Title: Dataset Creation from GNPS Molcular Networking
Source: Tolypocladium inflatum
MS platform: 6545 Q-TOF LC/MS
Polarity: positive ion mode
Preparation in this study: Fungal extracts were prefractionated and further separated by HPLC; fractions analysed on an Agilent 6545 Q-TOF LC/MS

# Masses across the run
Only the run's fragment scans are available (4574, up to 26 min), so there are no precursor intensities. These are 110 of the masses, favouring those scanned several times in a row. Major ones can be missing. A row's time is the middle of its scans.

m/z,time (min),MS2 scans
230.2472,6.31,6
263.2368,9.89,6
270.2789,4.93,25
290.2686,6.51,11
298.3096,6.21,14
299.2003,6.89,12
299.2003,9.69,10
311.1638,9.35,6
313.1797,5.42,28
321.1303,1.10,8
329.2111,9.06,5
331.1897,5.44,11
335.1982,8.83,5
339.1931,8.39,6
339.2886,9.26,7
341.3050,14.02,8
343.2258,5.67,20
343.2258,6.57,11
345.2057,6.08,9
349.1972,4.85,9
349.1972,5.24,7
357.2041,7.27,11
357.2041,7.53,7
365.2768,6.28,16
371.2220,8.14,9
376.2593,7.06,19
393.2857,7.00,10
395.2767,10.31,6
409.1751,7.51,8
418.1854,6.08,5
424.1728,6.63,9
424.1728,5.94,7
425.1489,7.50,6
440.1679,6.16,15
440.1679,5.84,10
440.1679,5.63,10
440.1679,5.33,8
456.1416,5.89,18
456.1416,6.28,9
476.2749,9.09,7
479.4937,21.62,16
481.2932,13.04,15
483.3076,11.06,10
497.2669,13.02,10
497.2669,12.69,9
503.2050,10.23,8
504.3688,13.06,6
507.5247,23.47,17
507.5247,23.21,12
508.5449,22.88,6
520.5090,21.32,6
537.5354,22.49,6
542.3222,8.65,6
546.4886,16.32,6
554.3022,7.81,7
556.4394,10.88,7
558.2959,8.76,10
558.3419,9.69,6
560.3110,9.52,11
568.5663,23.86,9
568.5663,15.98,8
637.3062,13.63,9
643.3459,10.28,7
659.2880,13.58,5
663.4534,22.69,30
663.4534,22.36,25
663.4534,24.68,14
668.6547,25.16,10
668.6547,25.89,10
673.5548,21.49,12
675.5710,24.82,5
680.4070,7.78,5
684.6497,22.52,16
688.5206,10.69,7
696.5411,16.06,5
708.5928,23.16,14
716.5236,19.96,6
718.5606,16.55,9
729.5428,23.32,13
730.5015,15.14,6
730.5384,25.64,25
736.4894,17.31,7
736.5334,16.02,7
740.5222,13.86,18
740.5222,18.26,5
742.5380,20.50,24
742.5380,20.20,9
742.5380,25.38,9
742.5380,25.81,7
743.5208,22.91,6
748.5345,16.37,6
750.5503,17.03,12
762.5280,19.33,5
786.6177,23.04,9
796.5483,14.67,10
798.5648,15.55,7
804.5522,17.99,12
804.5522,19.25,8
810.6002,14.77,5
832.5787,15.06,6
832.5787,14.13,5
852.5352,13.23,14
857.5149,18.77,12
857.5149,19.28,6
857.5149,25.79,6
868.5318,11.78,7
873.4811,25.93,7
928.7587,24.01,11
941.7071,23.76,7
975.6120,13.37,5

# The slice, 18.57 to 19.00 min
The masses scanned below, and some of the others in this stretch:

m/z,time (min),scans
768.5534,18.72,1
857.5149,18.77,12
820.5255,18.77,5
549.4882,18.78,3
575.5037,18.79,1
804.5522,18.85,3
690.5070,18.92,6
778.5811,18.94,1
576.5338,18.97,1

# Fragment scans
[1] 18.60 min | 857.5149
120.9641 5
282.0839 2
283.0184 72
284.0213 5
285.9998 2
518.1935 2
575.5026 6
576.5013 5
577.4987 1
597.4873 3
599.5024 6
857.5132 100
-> C43H79NaO13P+; most likely C43H79O13P as [M+Na]+. No structure assigned.
Peak formulas, by exact mass:
- 857.5132 = C43H79NaO13P+ (precursor)
- 283.0184 = C6H13NaO9P+

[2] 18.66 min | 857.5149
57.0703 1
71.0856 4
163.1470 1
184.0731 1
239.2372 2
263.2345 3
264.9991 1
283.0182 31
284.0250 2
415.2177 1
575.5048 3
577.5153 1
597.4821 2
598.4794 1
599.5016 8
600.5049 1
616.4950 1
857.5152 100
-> C43H79NaO13P+; most likely C43H79O13P as [M+Na]+. No structure assigned. Class: Glycerophospholipids.
Peak formulas, by exact mass:
- 857.5152 = C43H79NaO13P+ (precursor)
- 599.5016 = C37H68NaO4+
- 577.5153 = C35H70NaO4+
- 575.5048 = C37H67O4+
- 283.0182 = C6H13NaO9P+
- 263.2345 = C16H32NaO+
- 239.2372 = C16H31O+
- 71.0856 = C5H11+

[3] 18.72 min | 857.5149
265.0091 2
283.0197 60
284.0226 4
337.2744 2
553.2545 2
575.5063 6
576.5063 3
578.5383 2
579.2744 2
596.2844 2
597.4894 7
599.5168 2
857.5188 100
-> C43H79NaO13P+; most likely C43H79O13P as [M+Na]+. No structure assigned.
Peak formulas, by exact mass:
- 857.5188 = C43H79NaO13P+ (precursor)
- 597.4894 = C39H65O4+
- 553.2545 = C26H43NaO9P+
- 283.0197 = C6H13NaO9P+

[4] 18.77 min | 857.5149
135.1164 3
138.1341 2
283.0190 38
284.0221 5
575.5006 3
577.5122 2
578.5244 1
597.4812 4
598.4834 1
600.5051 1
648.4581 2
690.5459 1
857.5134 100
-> C43H79NaO13P+; most likely C43H79O13P as [M+Na]+. No structure assigned.
Peak formulas, by exact mass:
- 857.5134 = C43H79NaO13P+ (precursor)
- 575.5006 = C35H68NaO4+
- 283.0190 = C6H13NaO9P+
- 135.1164 = C10H15+

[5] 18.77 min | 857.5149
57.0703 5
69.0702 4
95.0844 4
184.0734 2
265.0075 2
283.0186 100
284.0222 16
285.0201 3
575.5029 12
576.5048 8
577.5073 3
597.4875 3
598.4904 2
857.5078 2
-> C43H79NaO13P+; most likely C43H79O13P as [M+Na]+. No structure assigned. Class: Glycerophospholipids.
Peak formulas, by exact mass:
- 857.5078 = C43H79NaO13P+ (precursor)
- 283.0186 = C6H13NaO9P+
- 57.0703 = C4H9+

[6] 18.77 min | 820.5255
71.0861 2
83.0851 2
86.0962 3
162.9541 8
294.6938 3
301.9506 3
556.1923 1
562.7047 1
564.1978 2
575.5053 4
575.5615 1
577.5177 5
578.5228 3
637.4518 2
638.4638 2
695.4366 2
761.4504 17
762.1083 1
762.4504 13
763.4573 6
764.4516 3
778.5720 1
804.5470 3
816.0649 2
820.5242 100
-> Losses from the precursor: C3H9N to 761.4504. By mass alone: 86.0962 C5H12N+, 83.0851 C6H11+. Commonly read as 86.0962 (leucine or isoleucine immonium), though other structures fit.

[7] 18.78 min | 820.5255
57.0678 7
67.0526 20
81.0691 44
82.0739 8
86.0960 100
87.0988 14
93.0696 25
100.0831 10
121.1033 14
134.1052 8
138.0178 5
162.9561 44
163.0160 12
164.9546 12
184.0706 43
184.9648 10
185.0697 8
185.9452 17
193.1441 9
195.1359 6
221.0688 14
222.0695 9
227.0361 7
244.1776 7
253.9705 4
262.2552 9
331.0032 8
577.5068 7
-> A weak lead: PC 36:4, C44H80NO8P, [M+K]+.
Peak formulas, by exact mass:
- 221.0688 = C11H11NO4+•
- 193.1441 = C9H21O4+
- 162.9561 = C2H5KO4P+
- 138.0178 = C6H4NO3+
- 93.0696 = C7H9+
- 86.0960 = C5H12N+
- 81.0691 = C6H9+

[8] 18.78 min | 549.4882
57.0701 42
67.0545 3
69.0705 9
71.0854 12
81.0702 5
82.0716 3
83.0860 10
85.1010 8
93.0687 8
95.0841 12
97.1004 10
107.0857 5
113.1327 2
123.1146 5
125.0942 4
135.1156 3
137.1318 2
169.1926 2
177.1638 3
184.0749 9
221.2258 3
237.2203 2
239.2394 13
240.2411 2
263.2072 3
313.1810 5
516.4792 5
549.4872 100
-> Ion formula probably C35H65O4+. This spectrum alone may not be enough to confirm it.
Peak formulas, by exact mass:
- 549.4872 = C35H65O4+ (precursor)
- 221.2258 = C16H29+
- 177.1638 = C13H21+
- 137.1318 = C10H17+
- 113.1327 = C8H17+
- 107.0857 = C8H11+
- 97.1004 = C7H13+
- 85.1010 = C6H13+
- 83.0860 = C6H11+
- 81.0702 = C6H9+
- 71.0854 = C5H11+
- 69.0705 = C5H9+
- 67.0545 = C5H7+
- 57.0701 = C4H9+

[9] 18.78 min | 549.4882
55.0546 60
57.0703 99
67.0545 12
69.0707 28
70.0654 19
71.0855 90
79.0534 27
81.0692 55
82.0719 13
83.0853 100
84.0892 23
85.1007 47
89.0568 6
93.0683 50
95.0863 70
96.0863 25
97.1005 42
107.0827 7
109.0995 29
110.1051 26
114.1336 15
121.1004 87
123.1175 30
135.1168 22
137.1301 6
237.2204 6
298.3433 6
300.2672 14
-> By mass alone: 135.1168 C10H15+, 83.0853 C6H11+, 71.0855 C5H11+, 70.0654 C4H8N+, 67.0545 C5H7+, 57.0703 C4H9+, 55.0546 C4H7+. Commonly read as 70.0654 (proline immonium), though other structures fit.

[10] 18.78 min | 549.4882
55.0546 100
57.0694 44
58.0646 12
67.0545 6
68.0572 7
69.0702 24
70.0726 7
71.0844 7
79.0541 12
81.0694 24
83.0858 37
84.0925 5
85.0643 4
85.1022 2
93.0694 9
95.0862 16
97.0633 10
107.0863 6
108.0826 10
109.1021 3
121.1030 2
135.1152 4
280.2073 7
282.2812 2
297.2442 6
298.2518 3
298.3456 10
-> Ion formula C35H65O4+; adduct and structure open. A better scan would help confirm this.
Peak formulas, by exact mass:
- 107.0863 = C8H11+
- 95.0862 = C7H11+
- 93.0694 = C7H9+
- 85.0643 = C5H9O+
- 83.0858 = C6H11+
- 81.0694 = C6H9+
- 79.0541 = C6H7+
- 69.0702 = C5H9+
- 67.0545 = C5H7+
- 57.0694 = C4H9+
- 55.0546 = C4H7+

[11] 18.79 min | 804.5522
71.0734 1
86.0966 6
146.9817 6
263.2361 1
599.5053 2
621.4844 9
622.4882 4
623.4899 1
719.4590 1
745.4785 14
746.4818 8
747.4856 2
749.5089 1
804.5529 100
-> Elutes with scan 7, and together they fit one molecule, C44H80NO8P, as [M+K]+ there and [M+Na]+ here. That would make the ion C44H80NNaO8P+.
Peak formulas, by exact mass:
- 804.5529 = C44H80NNaO8P+ (precursor)
- 749.5089 = C41H75NaO8P+
- 745.4785 = C41H71NaO8P+
- 599.5053 = C39H67O4+
- 263.2361 = C18H31O+
- 146.9817 = C2H5NaO4P+
- 86.0966 = C5H12N+

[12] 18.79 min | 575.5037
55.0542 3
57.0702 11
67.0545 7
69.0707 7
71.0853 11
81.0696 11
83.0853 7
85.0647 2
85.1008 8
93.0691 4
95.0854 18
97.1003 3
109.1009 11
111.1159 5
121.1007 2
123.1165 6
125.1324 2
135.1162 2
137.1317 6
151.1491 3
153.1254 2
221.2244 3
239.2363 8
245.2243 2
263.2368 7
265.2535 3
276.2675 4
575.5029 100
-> Ion formula C37H67O4+; adduct and structure open. Class: Glycerolipids.
Peak formulas, by exact mass:
- 575.5029 = C37H67O4+ (precursor)
- 265.2535 = C18H33O+
- 263.2368 = C18H31O+
- 239.2363 = C16H31O+
- 151.1491 = C11H19+
- 137.1317 = C10H17+
- 135.1162 = C10H15+
- 125.1324 = C9H17+
- 123.1165 = C9H15+
- 121.1007 = C9H13+
- 111.1159 = C8H15+
- 109.1009 = C8H13+
- 97.1003 = C7H13+
- 95.0854 = C7H11+
- 93.0691 = C7H9+
- 85.1008 = C6H13+
- 85.0647 = C5H9O+
- 83.0853 = C6H11+
- 81.0696 = C6H9+
- 71.0853 = C5H11+
- 69.0707 = C5H9+
- 67.0545 = C5H7+
- 57.0702 = C4H9+
- 55.0542 = C4H7+

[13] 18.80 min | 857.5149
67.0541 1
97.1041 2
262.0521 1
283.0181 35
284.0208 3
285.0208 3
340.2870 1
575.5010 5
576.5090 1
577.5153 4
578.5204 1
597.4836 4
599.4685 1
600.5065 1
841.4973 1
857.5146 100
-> C43H79NaO13P+; most likely C43H79O13P as [M+Na]+. No structure assigned. Class: Glycerophospholipids.
Peak formulas, by exact mass:
- 857.5146 = C43H79NaO13P+ (precursor)
- 577.5153 = C35H70NaO4+
- 575.5010 = C35H68NaO4+
- 283.0181 = C6H13NaO9P+

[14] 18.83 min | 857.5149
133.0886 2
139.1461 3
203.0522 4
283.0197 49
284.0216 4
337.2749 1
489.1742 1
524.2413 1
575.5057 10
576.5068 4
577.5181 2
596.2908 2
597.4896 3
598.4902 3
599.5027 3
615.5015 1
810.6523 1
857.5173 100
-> C43H79NaO13P+; most likely C43H79O13P as [M+Na]+. No structure assigned. Class: Glycerophospholipids.
Peak formulas, by exact mass:
- 857.5173 = C43H79NaO13P+ (precursor)
- 597.4896 = C39H65O4+
- 283.0197 = C6H13NaO9P+
- 203.0522 = C6H12NaO6+

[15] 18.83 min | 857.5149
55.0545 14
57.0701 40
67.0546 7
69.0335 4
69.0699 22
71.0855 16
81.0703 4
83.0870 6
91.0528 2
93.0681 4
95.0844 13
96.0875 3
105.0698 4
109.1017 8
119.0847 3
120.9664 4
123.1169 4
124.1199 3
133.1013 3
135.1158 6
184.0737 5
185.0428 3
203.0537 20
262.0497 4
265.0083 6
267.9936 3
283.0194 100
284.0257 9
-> C43H79NaO13P+; most likely C43H79O13P as [M+Na]+. No structure assigned. Class: Glycerophospholipids.
Peak formulas, by exact mass:
- 283.0194 = C6H13NaO9P+
- 265.0083 = C6H11NaO8P+
- 203.0537 = C6H12NaO6+
- 123.1169 = C9H15+
- 109.1017 = C8H13+
- 81.0703 = C6H9+
- 71.0855 = C5H11+
- 69.0699 = C5H9+
- 69.0335 = C4H5O+
- 67.0546 = C5H7+
- 57.0701 = C4H9+
- 55.0545 = C4H7+

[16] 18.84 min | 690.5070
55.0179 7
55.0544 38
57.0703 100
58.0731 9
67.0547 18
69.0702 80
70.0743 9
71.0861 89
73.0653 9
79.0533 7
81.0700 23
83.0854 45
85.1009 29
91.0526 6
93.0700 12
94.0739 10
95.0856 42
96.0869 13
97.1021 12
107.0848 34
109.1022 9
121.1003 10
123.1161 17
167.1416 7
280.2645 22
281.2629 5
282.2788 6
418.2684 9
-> Lipid PE 32:1 (C37H72NO8P, [M+H]+); chains and positions are not fixed.
Peak formulas, by exact mass:
- 282.2788 = C18H36NO+
- 280.2645 = C18H34NO+
- 123.1161 = C9H15+
- 121.1003 = C9H13+
- 109.1022 = C8H13+
- 107.0848 = C8H11+
- 97.1021 = C7H13+
- 95.0856 = C7H11+
- 93.0700 = C7H9+
- 85.1009 = C6H13+
- 83.0854 = C6H11+
- 81.0700 = C6H9+
- 79.0533 = C6H7+
- 73.0653 = C4H9O+
- 71.0861 = C5H11+
- 69.0702 = C5H9+
- 67.0547 = C5H7+
- 57.0703 = C4H9+
- 55.0544 = C4H7+
- 55.0179 = C3H3O+

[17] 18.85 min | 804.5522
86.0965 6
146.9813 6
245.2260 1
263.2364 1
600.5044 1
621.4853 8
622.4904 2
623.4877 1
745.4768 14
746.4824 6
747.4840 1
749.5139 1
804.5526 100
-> Elutes with scan 7, and the two masses fit one molecule, C44H80NO8P, as [M+K]+ there and [M+Na]+ here. So this ion is probably C44H80NNaO8P+.
Peak formulas, by exact mass:
- 804.5526 = C44H80NNaO8P+ (precursor)
- 745.4768 = C41H71NaO8P+
- 245.2260 = C18H29+
- 146.9813 = C2H5NaO4P+
- 86.0965 = C5H12N+

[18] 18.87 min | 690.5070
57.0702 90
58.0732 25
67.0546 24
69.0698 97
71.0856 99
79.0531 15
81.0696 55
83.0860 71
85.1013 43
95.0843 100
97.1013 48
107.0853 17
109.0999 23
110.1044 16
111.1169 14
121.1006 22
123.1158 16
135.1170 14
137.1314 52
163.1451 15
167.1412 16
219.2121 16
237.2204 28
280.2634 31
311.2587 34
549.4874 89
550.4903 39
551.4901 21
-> [M+H]+ of PE 32:1, C37H72NO8P (rule-based lipid annotation).
Peak formulas, by exact mass:
- 549.4874 = C35H65O4+
- 311.2587 = C19H35O3+
- 280.2634 = C18H34NO+
- 237.2204 = C16H29O+
- 135.1170 = C10H15+
- 121.1006 = C9H13+
- 111.1169 = C8H15+
- 107.0853 = C8H11+
- 97.1013 = C7H13+
- 85.1013 = C6H13+
- 83.0860 = C6H11+
- 81.0696 = C6H9+
- 71.0856 = C5H11+
- 69.0698 = C5H9+
- 67.0546 = C5H7+
- 57.0702 = C4H9+

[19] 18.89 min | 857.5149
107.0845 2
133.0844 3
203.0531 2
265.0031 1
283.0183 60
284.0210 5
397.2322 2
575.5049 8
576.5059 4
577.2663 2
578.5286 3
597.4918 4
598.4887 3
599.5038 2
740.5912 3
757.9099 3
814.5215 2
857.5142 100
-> C43H79NaO13P+; most likely C43H79O13P as [M+Na]+. No structure assigned. Class: Glycerophospholipids.
Peak formulas, by exact mass:
- 857.5142 = C43H79NaO13P+ (precursor)
- 575.5049 = C37H67O4+
- 283.0183 = C6H13NaO9P+

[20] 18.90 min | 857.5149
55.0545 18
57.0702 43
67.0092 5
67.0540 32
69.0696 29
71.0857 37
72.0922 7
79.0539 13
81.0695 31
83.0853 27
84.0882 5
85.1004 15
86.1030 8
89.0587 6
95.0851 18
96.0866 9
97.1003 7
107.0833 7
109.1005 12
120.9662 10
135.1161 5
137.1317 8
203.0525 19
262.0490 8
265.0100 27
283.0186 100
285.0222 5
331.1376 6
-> Ion formula probably C43H79NaO13P+.
Peak formulas, by exact mass:
- 283.0186 = C6H13NaO9P+
- 203.0525 = C6H12NaO6+
- 137.1317 = C10H17+
- 135.1161 = C10H15+
- 109.1005 = C8H13+
- 97.1003 = C7H13+
- 95.0851 = C7H11+
- 85.1004 = C6H13+
- 83.0853 = C6H11+
- 81.0695 = C6H9+
- 79.0539 = C6H7+
- 71.0857 = C5H11+
- 69.0696 = C5H9+
- 67.0540 = C5H7+
- 57.0702 = C4H9+
- 55.0545 = C4H7+

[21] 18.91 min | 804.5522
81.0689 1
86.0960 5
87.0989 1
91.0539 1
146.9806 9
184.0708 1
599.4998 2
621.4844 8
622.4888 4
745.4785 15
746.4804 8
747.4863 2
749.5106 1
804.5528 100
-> Appears at about the same time as scan 7, and together they fit one molecule, C44H80NO8P, as [M+K]+ there and [M+Na]+ here. That would make the ion C44H80NNaO8P+.
Peak formulas, by exact mass:
- 804.5528 = C44H80NNaO8P+ (precursor)
- 745.4785 = C41H71NaO8P+
- 599.4998 = C37H68NaO4+
- 86.0960 = C5H12N+

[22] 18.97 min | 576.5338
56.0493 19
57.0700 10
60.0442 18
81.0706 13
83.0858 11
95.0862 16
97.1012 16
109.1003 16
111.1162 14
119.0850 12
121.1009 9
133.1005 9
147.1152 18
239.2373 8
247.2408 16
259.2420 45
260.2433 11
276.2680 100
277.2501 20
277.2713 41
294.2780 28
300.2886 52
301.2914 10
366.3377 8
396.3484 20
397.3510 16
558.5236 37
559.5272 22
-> C37H70NO3+; most likely C37H69NO3 as [M+H]+. No structure assigned.
Peak formulas, by exact mass:
- 558.5236 = C37H68NO2+
- 396.3484 = C24H46NO3+
- 366.3377 = C23H44NO2+
- 276.2680 = C19H34N+
- 259.2420 = C19H31+
- 239.2373 = C16H31O+
- 133.1005 = C10H13+
- 121.1009 = C9H13+
- 119.0850 = C9H11+
- 111.1162 = C8H15+
- 109.1003 = C8H13+
- 97.1012 = C7H13+
- 95.0862 = C7H11+
- 83.0858 = C6H11+
- 81.0706 = C6H9+
- 60.0442 = C2H6NO+
- 57.0700 = C4H9+
- 56.0493 = C3H6N+

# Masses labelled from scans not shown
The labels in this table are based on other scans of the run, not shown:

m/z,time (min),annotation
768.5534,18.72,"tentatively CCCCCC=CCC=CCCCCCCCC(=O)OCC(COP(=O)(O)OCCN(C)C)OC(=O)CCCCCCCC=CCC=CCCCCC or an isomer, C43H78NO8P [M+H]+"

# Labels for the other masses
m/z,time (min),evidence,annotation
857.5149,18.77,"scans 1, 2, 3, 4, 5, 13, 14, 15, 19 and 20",probably C43H79O13P [M+Na]+
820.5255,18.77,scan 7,"tentatively PC 36:4, C44H80NO8P [M+K]+"
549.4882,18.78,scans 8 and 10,tentatively C35H65O4+
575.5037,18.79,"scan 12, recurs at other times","C37H67O4+ (perhaps background, or a peak's tail)"
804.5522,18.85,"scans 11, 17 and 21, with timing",probably [M+Na]+ of the molecule that gives 820.5255 (tentatively PC 36:4)
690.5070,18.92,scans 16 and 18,"PE 32:1, C37H72NO8P [M+H]+"
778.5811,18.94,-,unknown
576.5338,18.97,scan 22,probably C37H69NO3 [M+H]+

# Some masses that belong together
- At 18.77 min, 2 masses probably come from one molecule, tentatively PC 36:4 (C44H80NO8P): 820.5255 [M+K]+ and 804.5522 [M+Na]+.